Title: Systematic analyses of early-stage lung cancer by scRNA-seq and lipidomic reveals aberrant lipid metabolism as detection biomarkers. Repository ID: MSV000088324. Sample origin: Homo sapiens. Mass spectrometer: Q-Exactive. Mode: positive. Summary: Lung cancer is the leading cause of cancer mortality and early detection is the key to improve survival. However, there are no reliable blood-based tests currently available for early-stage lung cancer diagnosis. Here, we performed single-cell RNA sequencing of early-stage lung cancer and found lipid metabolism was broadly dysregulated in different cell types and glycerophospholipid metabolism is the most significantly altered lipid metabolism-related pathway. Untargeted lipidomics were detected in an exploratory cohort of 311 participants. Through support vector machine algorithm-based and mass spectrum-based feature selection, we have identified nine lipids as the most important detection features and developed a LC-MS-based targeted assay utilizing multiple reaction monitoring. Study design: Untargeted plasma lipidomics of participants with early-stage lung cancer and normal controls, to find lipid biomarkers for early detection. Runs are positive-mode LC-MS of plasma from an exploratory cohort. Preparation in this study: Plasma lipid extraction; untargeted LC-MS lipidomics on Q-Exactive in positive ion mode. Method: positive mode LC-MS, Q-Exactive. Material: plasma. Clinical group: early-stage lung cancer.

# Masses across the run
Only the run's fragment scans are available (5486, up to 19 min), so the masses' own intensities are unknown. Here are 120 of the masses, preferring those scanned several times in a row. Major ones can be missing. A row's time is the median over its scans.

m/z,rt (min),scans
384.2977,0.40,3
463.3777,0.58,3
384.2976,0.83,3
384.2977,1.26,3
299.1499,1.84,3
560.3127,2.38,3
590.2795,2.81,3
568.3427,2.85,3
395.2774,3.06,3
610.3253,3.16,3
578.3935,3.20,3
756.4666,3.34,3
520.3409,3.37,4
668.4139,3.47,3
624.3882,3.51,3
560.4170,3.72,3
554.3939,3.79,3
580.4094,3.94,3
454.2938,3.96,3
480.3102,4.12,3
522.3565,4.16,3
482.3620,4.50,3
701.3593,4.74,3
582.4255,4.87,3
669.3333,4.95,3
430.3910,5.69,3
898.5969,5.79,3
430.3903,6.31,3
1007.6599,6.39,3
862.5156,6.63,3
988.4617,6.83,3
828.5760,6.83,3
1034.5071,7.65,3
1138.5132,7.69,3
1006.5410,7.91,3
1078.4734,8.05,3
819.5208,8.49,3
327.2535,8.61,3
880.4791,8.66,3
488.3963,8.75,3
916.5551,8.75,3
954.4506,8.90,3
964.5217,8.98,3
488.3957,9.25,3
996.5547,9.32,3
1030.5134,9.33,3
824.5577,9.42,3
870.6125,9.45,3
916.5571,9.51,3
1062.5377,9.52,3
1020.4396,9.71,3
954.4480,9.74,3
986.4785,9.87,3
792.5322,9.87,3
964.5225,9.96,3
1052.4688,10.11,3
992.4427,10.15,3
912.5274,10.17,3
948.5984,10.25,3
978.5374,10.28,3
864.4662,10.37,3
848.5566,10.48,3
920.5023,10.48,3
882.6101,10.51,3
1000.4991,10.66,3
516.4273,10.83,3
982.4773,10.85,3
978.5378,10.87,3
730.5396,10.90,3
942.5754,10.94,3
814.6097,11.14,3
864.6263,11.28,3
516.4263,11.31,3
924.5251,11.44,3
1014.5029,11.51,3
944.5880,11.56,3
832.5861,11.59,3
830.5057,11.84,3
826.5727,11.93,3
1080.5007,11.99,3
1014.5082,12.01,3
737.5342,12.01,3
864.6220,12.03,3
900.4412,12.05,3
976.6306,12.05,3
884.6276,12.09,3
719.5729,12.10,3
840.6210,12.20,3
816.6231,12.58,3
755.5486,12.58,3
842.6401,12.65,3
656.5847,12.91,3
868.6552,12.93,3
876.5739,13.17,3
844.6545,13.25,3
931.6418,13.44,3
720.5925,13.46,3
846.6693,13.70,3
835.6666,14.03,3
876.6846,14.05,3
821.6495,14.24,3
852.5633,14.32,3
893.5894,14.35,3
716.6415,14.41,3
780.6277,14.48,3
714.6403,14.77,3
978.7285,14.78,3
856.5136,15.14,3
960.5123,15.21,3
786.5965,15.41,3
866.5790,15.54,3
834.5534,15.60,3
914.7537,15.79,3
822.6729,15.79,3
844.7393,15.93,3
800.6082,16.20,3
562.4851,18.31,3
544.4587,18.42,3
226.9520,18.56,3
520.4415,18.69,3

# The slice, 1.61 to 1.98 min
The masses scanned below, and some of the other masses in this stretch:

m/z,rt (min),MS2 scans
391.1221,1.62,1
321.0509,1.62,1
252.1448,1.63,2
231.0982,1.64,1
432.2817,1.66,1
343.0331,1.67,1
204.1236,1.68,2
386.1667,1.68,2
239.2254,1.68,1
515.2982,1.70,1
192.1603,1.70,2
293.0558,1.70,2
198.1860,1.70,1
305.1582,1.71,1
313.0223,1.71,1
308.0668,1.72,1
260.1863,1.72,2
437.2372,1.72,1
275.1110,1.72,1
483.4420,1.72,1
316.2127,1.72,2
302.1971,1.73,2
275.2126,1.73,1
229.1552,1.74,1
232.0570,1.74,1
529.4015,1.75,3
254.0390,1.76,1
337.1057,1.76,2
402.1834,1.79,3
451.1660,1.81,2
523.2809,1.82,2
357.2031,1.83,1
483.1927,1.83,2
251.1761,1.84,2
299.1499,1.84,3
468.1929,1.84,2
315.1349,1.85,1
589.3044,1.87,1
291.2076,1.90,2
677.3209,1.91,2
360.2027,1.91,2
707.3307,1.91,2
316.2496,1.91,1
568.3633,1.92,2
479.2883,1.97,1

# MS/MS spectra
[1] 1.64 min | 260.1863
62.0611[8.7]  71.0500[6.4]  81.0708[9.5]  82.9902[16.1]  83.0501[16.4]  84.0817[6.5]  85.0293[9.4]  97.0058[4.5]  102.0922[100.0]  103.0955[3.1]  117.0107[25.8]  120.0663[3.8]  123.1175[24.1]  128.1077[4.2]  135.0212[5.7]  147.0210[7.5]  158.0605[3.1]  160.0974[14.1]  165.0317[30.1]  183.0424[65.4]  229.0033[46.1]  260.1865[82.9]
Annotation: Best ion formula, uncertain: C13H26NO4+.

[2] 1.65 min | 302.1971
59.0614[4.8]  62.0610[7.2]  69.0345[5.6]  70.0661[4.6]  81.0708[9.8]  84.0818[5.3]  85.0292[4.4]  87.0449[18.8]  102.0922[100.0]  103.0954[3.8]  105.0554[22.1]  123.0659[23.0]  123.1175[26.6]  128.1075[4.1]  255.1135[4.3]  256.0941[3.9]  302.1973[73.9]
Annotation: [M+H]+ of C15H27NO5; best candidate, uncertain: CC1(C)CC(OC(=O)CCC(=O)O)CC(C)(C)N1CCO. Confidence 0.59.
Chance of each structure for C15H27NO5 [M+H]+:
- CC1(C)CC(OC(=O)CCC(=O)O)CC(C)(C)N1CCO (0.59)
- CC1(C)CC(O)CC(C)(C)N1CCOC(=O)CCC(=O)O (0.05)
- CCON1C(C)(C)CC(OC(=O)CCC(=O)O)CC1(C)C (0.04)
- CC(O)N1C(C)(C)CC(OC(=O)CCC(=O)O)CC1(C)C (0.03)
- something else (0.29)
Peak assignments:
- 62.0610 C2H8NO+
- 69.0345 C4H5O+
- 70.0661 C4H8N+
- 81.0708 C6H9+
- 84.0818 C5H10N+
- 85.0292 C4H5O2+
- 87.0449 C4H7O2+
- 102.0922 C5H12NO+
- 105.0554 C4H9O3+
- 123.0659 C4H11O4+
- 123.1175 C9H15+
- 128.1075 C7H14NO+
- 302.1973 C15H28NO5+ precursor

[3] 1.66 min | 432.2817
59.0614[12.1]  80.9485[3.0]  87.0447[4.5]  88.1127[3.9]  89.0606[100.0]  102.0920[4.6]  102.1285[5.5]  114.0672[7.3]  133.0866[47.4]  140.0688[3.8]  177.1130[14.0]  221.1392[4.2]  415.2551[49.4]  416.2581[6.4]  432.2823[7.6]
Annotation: [M+NH4]+ of C18H38O10, probably Nonaethylene glycol, OCCOCCOCCOCCOCCOCCOCCOCCOCCO. Confidence 0.85. Class: Organooxygen compounds.
Chance of each structure for C18H38O10 [M+NH4]+:
- Nonaethylene glycol, OCCOCCOCCOCCOCCOCCOCCOCCOCCO (0.85)
- something else (0.15)
Peak assignments:
- 87.0447 C4H7O2+
- 89.0606 C4H9O2+ (*CCOCCO)
- 133.0866 C6H13O3+ (*CCOCCOCCO)
- 177.1130 C8H17O4+ (*CCOCCOCCOCCO)
- 221.1392 C10H21O5+ (*CCOCCOCCOCCOCCO)
- 415.2551 C18H39O10+
- 432.2823 C18H42NO10+ precursor

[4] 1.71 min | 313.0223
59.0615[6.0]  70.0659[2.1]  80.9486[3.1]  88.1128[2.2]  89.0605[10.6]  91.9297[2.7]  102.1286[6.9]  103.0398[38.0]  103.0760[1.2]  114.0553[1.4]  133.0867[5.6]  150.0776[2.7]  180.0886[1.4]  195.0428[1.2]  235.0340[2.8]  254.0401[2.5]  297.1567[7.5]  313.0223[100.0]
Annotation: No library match. No confident formula. Fragments with one fitting formula: 103.0398 C4H7O3+, 102.1286 C6H16N+, 89.0605 C4H9O2+, 88.1128 C5H14N+, 70.0659 C4H8N+, 59.0615 C2H7N2+.

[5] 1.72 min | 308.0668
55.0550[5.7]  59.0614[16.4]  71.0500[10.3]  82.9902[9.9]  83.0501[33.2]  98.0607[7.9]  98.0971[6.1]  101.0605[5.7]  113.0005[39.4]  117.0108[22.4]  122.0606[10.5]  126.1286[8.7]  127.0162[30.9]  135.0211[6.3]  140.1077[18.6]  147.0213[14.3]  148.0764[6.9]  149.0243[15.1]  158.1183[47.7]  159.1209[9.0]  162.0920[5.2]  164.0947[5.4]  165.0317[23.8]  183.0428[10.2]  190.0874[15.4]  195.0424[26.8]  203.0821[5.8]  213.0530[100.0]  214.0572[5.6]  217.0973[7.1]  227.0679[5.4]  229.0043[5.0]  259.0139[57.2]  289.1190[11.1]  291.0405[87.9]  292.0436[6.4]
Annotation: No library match. Candidate ion formulas, none certain: C13H16ClNNaO4+ 0.38. Precursor loses NH3 to 291.0405. Fragments with one fitting formula: 98.0971 C6H12N+, 59.0614 C2H7N2+, 55.0550 C4H7+.

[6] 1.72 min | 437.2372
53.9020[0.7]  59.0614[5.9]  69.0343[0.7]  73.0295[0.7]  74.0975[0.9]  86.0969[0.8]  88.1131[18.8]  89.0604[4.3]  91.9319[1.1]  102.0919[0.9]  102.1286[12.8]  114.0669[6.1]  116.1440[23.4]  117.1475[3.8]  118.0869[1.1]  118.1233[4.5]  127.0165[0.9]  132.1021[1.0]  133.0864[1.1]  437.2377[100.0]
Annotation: Comes out with scan 3, and together they fit one molecule, C18H38O10, as [M+NH4]+ there and [M+Na]+ here. Going by this scan only: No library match. No confident formula. Fragments with one fitting formula: 118.1233 C6H16NO+, 116.1440 C7H18N+, 102.1286 C6H16N+, 89.0604 C4H9O2+, 88.1131 C5H14N+, 59.0614 C2H7N2+.

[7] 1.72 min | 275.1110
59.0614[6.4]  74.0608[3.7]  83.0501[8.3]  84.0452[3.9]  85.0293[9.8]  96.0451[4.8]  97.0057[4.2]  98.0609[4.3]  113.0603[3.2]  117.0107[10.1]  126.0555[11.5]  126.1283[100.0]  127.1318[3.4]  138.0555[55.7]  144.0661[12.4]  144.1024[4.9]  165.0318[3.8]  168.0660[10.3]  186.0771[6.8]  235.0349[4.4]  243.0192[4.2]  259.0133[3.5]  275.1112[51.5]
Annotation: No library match. No confident formula. Fragments with one fitting formula: 144.0661 C6H10NO3+, 85.0293 C4H5O2+, 59.0614 C2H7N2+.

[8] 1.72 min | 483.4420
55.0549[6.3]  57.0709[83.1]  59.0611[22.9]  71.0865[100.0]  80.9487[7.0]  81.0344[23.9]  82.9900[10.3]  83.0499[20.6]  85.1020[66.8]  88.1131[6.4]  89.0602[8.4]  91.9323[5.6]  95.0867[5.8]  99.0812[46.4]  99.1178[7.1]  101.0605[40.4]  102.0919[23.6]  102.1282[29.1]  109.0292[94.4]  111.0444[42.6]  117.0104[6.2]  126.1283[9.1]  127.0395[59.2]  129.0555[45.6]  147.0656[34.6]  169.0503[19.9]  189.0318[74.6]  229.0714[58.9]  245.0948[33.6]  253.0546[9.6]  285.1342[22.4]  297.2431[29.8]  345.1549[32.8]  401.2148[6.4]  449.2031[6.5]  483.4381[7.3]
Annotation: Best ion formula, uncertain: C30H59O4+. Confidence 0.54.
Peak assignments:
- 55.0549 C4H7+
- 57.0709 C4H9+
- 71.0865 C5H11+
- 81.0344 C5H5O+
- 83.0499 C5H7O+
- 85.1020 C6H13+
- 95.0867 C7H11+
- 99.0812 C6H11O+
- 99.1178 C7H15+
- 101.0605 C5H9O2+
- 109.0292 C6H5O2+
- 111.0444 C6H7O2+
- 127.0395 C6H7O3+
- 129.0555 C6H9O3+
- 147.0656 C6H11O4+
- 297.2431 C18H33O3+

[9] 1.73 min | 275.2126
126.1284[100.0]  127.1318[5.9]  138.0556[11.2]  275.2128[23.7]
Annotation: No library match. Candidate ion formulas, none certain: C17H27N2O+ 0.60. Top candidate: [M+H]+ of C17H26N2O. Fragments with one fitting formula: 126.1284 C8H16N+.

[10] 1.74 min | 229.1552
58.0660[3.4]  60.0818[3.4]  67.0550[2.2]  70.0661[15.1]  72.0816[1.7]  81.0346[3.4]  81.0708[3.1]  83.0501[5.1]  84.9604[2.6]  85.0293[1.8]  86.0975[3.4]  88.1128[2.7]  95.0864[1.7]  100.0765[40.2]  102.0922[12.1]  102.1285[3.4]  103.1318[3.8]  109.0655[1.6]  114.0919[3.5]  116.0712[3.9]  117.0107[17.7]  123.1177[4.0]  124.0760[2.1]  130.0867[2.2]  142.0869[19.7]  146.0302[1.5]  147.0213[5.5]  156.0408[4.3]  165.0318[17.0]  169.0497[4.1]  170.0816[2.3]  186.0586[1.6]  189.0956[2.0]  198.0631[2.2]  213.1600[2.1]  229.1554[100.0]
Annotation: Best ion formula, uncertain: C11H21N2O3+. Confidence 0.50.
Peak assignments:
- 58.0660 C3H8N+
- 60.0818 C3H10N+
- 67.0550 C5H7+
- 70.0661 C4H8N+
- 72.0816 C4H10N+
- 81.0346 C5H5O+
- 81.0708 C6H9+
- 83.0501 C5H7O+
- 85.0293 C4H5O2+
- 86.0975 C5H12N+
- 88.1128 C5H14N+
- 95.0864 C7H11+
- 100.0765 C5H10NO+
- 102.0922 C5H12NO+
- 102.1285 C6H16N+
- 109.0655 C7H9O+
- 114.0919 C6H12NO+
- 116.0712 C5H10NO2+
- 123.1177 C9H15+
- 124.0760 C7H10NO+
- 130.0867 C6H12NO2+
- 142.0869 C7H12NO2+
- 170.0816 C8H12NO3+
- 229.1554 C11H21N2O3+ precursor

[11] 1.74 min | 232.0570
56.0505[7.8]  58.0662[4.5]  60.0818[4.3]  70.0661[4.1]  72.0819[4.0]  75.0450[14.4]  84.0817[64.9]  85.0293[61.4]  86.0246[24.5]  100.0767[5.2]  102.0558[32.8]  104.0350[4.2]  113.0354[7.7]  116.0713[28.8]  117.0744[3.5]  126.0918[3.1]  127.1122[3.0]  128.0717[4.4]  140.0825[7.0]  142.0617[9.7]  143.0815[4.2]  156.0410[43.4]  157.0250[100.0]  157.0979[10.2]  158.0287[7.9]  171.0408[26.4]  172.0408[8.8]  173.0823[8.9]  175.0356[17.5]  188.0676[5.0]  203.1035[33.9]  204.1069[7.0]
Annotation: Best ion formula, uncertain: C7H10N3O6+. Confidence 0.51.
Peak assignments:
- 56.0505 C3H6N+
- 58.0662 C3H8N+
- 70.0661 C4H8N+
- 75.0450 C3H7O2+
- 84.0817 C5H10N+
- 85.0293 C4H5O2+
- 86.0246 C3H4NO2+
- 100.0767 C5H10NO+
- 102.0558 C4H8NO2+
- 104.0350 C3H6NO3+
- 113.0354 C4H5N2O2+
- 116.0713 C5H10NO2+
- 128.0717 C6H10NO2+
- 142.0617 C5H8N3O2+
- 156.0410 C5H6N3O3+
- 157.0250 C5H5N2O4+
- 171.0408 C6H7N2O4+
- 175.0356 C5H7N2O5+
- 188.0676 C6H10N3O4+

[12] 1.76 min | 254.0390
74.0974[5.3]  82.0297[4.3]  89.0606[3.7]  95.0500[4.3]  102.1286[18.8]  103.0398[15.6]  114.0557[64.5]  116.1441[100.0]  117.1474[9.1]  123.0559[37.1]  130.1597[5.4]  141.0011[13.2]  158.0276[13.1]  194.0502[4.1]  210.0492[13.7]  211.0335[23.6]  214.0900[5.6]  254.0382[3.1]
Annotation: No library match. No confident formula. Precursor loses HNCO to 211.0335, CO2 to 210.0492. Fragments with one fitting formula: 103.0398 C4H7O3+.

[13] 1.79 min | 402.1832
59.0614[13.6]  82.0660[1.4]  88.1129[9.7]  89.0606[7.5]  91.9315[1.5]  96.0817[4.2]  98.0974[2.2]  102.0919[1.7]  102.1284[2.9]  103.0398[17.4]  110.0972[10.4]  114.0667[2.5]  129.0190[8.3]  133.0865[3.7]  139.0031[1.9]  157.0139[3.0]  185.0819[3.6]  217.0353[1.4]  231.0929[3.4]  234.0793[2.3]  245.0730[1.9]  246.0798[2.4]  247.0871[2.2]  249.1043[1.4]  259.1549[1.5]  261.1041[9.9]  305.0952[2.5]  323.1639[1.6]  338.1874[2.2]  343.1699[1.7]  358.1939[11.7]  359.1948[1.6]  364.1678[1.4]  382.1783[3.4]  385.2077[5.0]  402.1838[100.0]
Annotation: moxifloxacin, COc1c(N2CC3CCCNC3C2)c(F)cc2c(=O)c(C(=O)O)cn(C3CC3)c12 or a close isomer (C21H24FN3O4, [M+H]+). Confidence 0.91. Class: Quinolines and derivatives.
Chance of each structure for C21H24FN3O4 [M+H]+:
- moxifloxacin, COc1c(N2CC3CCCNC3C2)c(F)cc2c(=O)c(C(=O)O)cn(C3CC3)c12 (0.44)
- COc1cc2c(=O)c(C(=O)O)cn(C3CC3)c2c(F)c1N1CC2CCCNC2C1 (0.04)
- COc1c(N2CCC(C3(N)CC3)C2)ccc2c(=O)c(C(=O)O)cn(C3CC3F)c12 (0.03)
- something else (0.49)
Peak assignments:
- 59.0614 C2H7N2+
- 82.0660 C5H8N+
- 88.1129 C5H14N+
- 96.0817 C6H10N+
- 98.0974 C6H12N+
- 102.0919 C5H12NO+
- 102.1284 C6H16N+
- 103.0398 C4H7O3+
- 110.0972 C7H12N+
- 114.0667 C4H8N3O+
- 129.0190 C5H5O4+
- 157.0139 C4H3N3O4+•
- 185.0819 C9H13O4+
- 231.0929 C13H12FN2O+
- 234.0793 C12H12NO4+
- 245.0730 C13H10FN2O2+
- 247.0871 C13H13NO4+•
- 261.1041 C14H14FN2O2+
- 305.0952 C15H14FN2O4+
- 343.1699 C19H23N2O4+
- 358.1939 C20H25FN3O2+
- 382.1783 C21H24N3O4+
- 402.1838 C21H25FN3O4+ precursor

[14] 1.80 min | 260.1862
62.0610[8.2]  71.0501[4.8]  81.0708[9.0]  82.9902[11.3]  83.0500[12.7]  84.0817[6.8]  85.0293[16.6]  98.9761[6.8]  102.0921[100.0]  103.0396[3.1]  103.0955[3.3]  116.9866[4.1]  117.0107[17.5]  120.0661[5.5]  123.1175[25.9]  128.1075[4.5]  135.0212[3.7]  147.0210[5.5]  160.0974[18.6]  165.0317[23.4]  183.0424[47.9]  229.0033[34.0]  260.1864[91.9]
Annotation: Best ion formula, uncertain: C13H26NO4+. Confidence 0.53.
Peak assignments:
- 62.0610 C2H8NO+
- 71.0501 C4H7O+
- 81.0708 C6H9+
- 83.0500 C5H7O+
- 84.0817 C5H10N+
- 85.0293 C4H5O2+
- 102.0921 C5H12NO+
- 120.0661 C4H10NO3+
- 123.1175 C9H15+
- 128.1075 C7H14NO+
- 160.0974 C7H14NO3+
- 260.1864 C13H26NO4+ precursor

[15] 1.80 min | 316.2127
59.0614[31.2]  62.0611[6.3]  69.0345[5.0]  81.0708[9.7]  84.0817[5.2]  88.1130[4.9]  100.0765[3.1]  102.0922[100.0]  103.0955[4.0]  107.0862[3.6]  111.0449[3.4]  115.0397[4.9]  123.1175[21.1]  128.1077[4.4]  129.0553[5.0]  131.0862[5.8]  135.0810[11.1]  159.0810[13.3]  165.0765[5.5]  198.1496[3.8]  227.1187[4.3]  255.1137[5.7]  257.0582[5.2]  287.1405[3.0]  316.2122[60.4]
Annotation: Best ion formula, uncertain: C16H30NO5+. A better scan would help confirm this. Confidence 0.77.
Peak assignments:
- 62.0611 C2H8NO+
- 69.0345 C4H5O+
- 81.0708 C6H9+
- 84.0817 C5H10N+
- 88.1130 C5H14N+
- 102.0922 C5H12NO+
- 115.0397 C5H7O3+
- 123.1175 C9H15+
- 128.1077 C7H14NO+
- 129.0553 C6H9O3+
- 131.0862 C10H11+
- 135.0810 C9H11O+
- 159.0810 C11H11O+
- 165.0765 C6H13O5+
- 316.2122 C16H30NO5+ precursor

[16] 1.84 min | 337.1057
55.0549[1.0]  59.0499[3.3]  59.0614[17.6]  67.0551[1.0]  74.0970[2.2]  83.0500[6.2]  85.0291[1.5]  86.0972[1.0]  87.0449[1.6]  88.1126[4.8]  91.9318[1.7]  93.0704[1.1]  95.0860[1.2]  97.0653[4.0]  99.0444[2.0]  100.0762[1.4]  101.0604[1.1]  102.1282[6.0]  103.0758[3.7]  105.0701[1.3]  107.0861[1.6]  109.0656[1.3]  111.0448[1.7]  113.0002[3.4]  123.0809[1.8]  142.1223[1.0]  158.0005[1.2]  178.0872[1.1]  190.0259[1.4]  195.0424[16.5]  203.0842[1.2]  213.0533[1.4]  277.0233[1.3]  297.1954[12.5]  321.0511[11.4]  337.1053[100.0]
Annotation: Best ion formula, uncertain: C15H22KO6+. Another ion of the same compound would help confirm this.

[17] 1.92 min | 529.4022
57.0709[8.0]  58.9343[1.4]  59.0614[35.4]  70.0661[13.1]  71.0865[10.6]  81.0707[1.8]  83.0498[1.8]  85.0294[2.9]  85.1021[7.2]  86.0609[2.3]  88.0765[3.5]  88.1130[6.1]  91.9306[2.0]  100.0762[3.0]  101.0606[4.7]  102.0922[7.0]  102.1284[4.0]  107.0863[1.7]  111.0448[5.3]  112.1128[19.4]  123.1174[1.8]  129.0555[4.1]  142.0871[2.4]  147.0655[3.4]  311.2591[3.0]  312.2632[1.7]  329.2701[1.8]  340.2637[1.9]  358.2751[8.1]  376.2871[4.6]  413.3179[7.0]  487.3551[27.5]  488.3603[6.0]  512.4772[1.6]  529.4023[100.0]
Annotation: Likely formula C32H53N2O4 ([M]+, ion C32H53N2O4+). Confidence 0.97. Class: Steroids and steroid derivatives.
Peak assignments:
- 57.0709 C4H9+
- 59.0614 C2H7N2+
- 70.0661 C4H8N+
- 71.0865 C5H11+
- 81.0707 C6H9+
- 83.0498 C5H7O+
- 85.0294 C4H5O2+
- 85.1021 C6H13+
- 86.0609 C4H8NO+
- 88.0765 C4H10NO+
- 88.1130 C5H14N+
- 100.0762 C5H10NO+
- 101.0606 C5H9O2+
- 102.0922 C5H12NO+
- 102.1284 C6H16N+
- 107.0863 C8H11+
- 111.0448 C6H7O2+
- 112.1128 C7H14N+
- 123.1174 C9H15+
- 129.0555 C6H9O3+
- 142.0871 C7H12NO2+
- 147.0655 C6H11O4+
- 311.2591 C19H35O3+
- 329.2701 C19H37O4+
- 358.2751 C23H36NO2+
- 376.2871 C23H38NO3+
- 413.3179 C26H41N2O2+
- 487.3551 C29H47N2O4+
- 529.4023 C32H53N2O4+ precursor

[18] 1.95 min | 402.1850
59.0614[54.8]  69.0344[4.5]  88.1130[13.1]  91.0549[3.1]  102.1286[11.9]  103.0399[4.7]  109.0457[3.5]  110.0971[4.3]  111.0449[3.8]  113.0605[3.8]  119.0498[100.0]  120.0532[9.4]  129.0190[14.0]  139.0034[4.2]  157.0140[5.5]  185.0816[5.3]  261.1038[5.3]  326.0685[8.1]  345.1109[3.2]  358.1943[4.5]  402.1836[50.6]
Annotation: Likely moxifloxacin, COc1c(N2CC3CCCNC3C2)c(F)cc2c(=O)c(C(=O)O)cn(C3CC3)c12 or a close isomer (C21H24FN3O4, [M+H]+). A better scan would help confirm this. Confidence 0.81.
Chance of each structure for C21H24FN3O4 [M+H]+:
- moxifloxacin, COc1c(N2CC3CCCNC3C2)c(F)cc2c(=O)c(C(=O)O)cn(C3CC3)c12 (0.36)
- COc1cc2c(=O)c(C(=O)O)cn(C3CC3)c2c(F)c1N1CC2CCCNC2C1 (0.04)
- something else (0.60)
Peak assignments:
- 59.0614 C2H7N2+
- 69.0344 C4H5O+
- 88.1130 C5H14N+
- 102.1286 C6H16N+
- 103.0399 C4H7O3+
- 110.0971 C7H12N+
- 119.0498 C8H7O+
- 129.0190 C5H5O4+
- 185.0816 C9H13O4+
- 261.1038 C14H14FN2O2+
- 358.1943 C20H25FN3O2+
- 402.1836 C21H25FN3O4+ precursor

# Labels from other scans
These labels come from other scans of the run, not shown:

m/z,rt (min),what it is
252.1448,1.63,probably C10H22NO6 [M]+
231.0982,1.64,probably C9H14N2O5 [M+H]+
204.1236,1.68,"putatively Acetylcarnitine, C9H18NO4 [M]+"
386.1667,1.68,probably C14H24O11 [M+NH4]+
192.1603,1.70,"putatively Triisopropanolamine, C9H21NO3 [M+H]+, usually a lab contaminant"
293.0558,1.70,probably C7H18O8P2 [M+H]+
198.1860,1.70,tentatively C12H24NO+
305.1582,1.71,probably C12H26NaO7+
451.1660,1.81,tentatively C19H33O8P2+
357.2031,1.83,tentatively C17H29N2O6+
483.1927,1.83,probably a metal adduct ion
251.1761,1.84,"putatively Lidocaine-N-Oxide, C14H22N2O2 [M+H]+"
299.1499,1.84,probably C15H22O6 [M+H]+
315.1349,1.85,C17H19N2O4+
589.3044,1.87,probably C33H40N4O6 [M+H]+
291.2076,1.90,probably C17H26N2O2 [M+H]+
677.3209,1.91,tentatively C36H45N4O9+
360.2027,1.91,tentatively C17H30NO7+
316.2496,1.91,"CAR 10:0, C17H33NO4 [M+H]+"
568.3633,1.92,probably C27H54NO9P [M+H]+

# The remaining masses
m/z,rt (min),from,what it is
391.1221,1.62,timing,probably [M+Na]+ of the molecule that gives 386.1667 (C14H24O11)
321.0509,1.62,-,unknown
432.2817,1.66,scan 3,"likely Nonaethylene glycol, C18H38O10 [M+NH4]+, usually a lab contaminant"
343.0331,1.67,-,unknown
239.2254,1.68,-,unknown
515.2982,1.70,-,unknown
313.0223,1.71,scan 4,unknown
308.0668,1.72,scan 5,unknown
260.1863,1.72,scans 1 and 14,tentatively C13H26NO4+
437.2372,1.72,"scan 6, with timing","probably [M+Na]+ of the molecule that gives 432.2817 (likely Nonaethylene glycol), usually a lab contaminant"
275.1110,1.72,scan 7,unknown
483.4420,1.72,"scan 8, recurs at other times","tentatively C30H59O4+ (perhaps background, or a peak's tail)"
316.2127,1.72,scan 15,tentatively C16H30NO5+
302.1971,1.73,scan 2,"tentatively CC1(C)CC(OC(=O)CCC(=O)O)CC(C)(C)N1CCO, C15H27NO5 [M+H]+, usually a lab contaminant"
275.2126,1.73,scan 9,unknown
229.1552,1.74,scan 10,tentatively C11H21N2O3+
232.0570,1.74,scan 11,tentatively C7H10N3O6+
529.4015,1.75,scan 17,probably C32H53N2O4 [M]+
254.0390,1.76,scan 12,unknown
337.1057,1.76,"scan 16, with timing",probably [M+K]+ of the molecule that gives 299.1499 (C15H22O6)
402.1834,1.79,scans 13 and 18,"moxifloxacin or an isomer, C21H24FN3O4 [M+H]+"
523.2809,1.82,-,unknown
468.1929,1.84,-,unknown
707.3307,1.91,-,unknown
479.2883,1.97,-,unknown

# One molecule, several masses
- At 1.66 min, 2 masses probably come from one molecule, likely Nonaethylene glycol (C18H38O10), usually a lab contaminant: 432.2817 [M+NH4]+ and 437.2372 [M+Na]+.
- At 1.68 min, 2 masses probably come from one molecule, C14H24O11: 386.1667 [M+NH4]+ and 391.1221 [M+Na]+.
- At 1.84 min, 2 masses probably come from one molecule, C15H22O6: 299.1499 [M+H]+ and 337.1057 [M+K]+.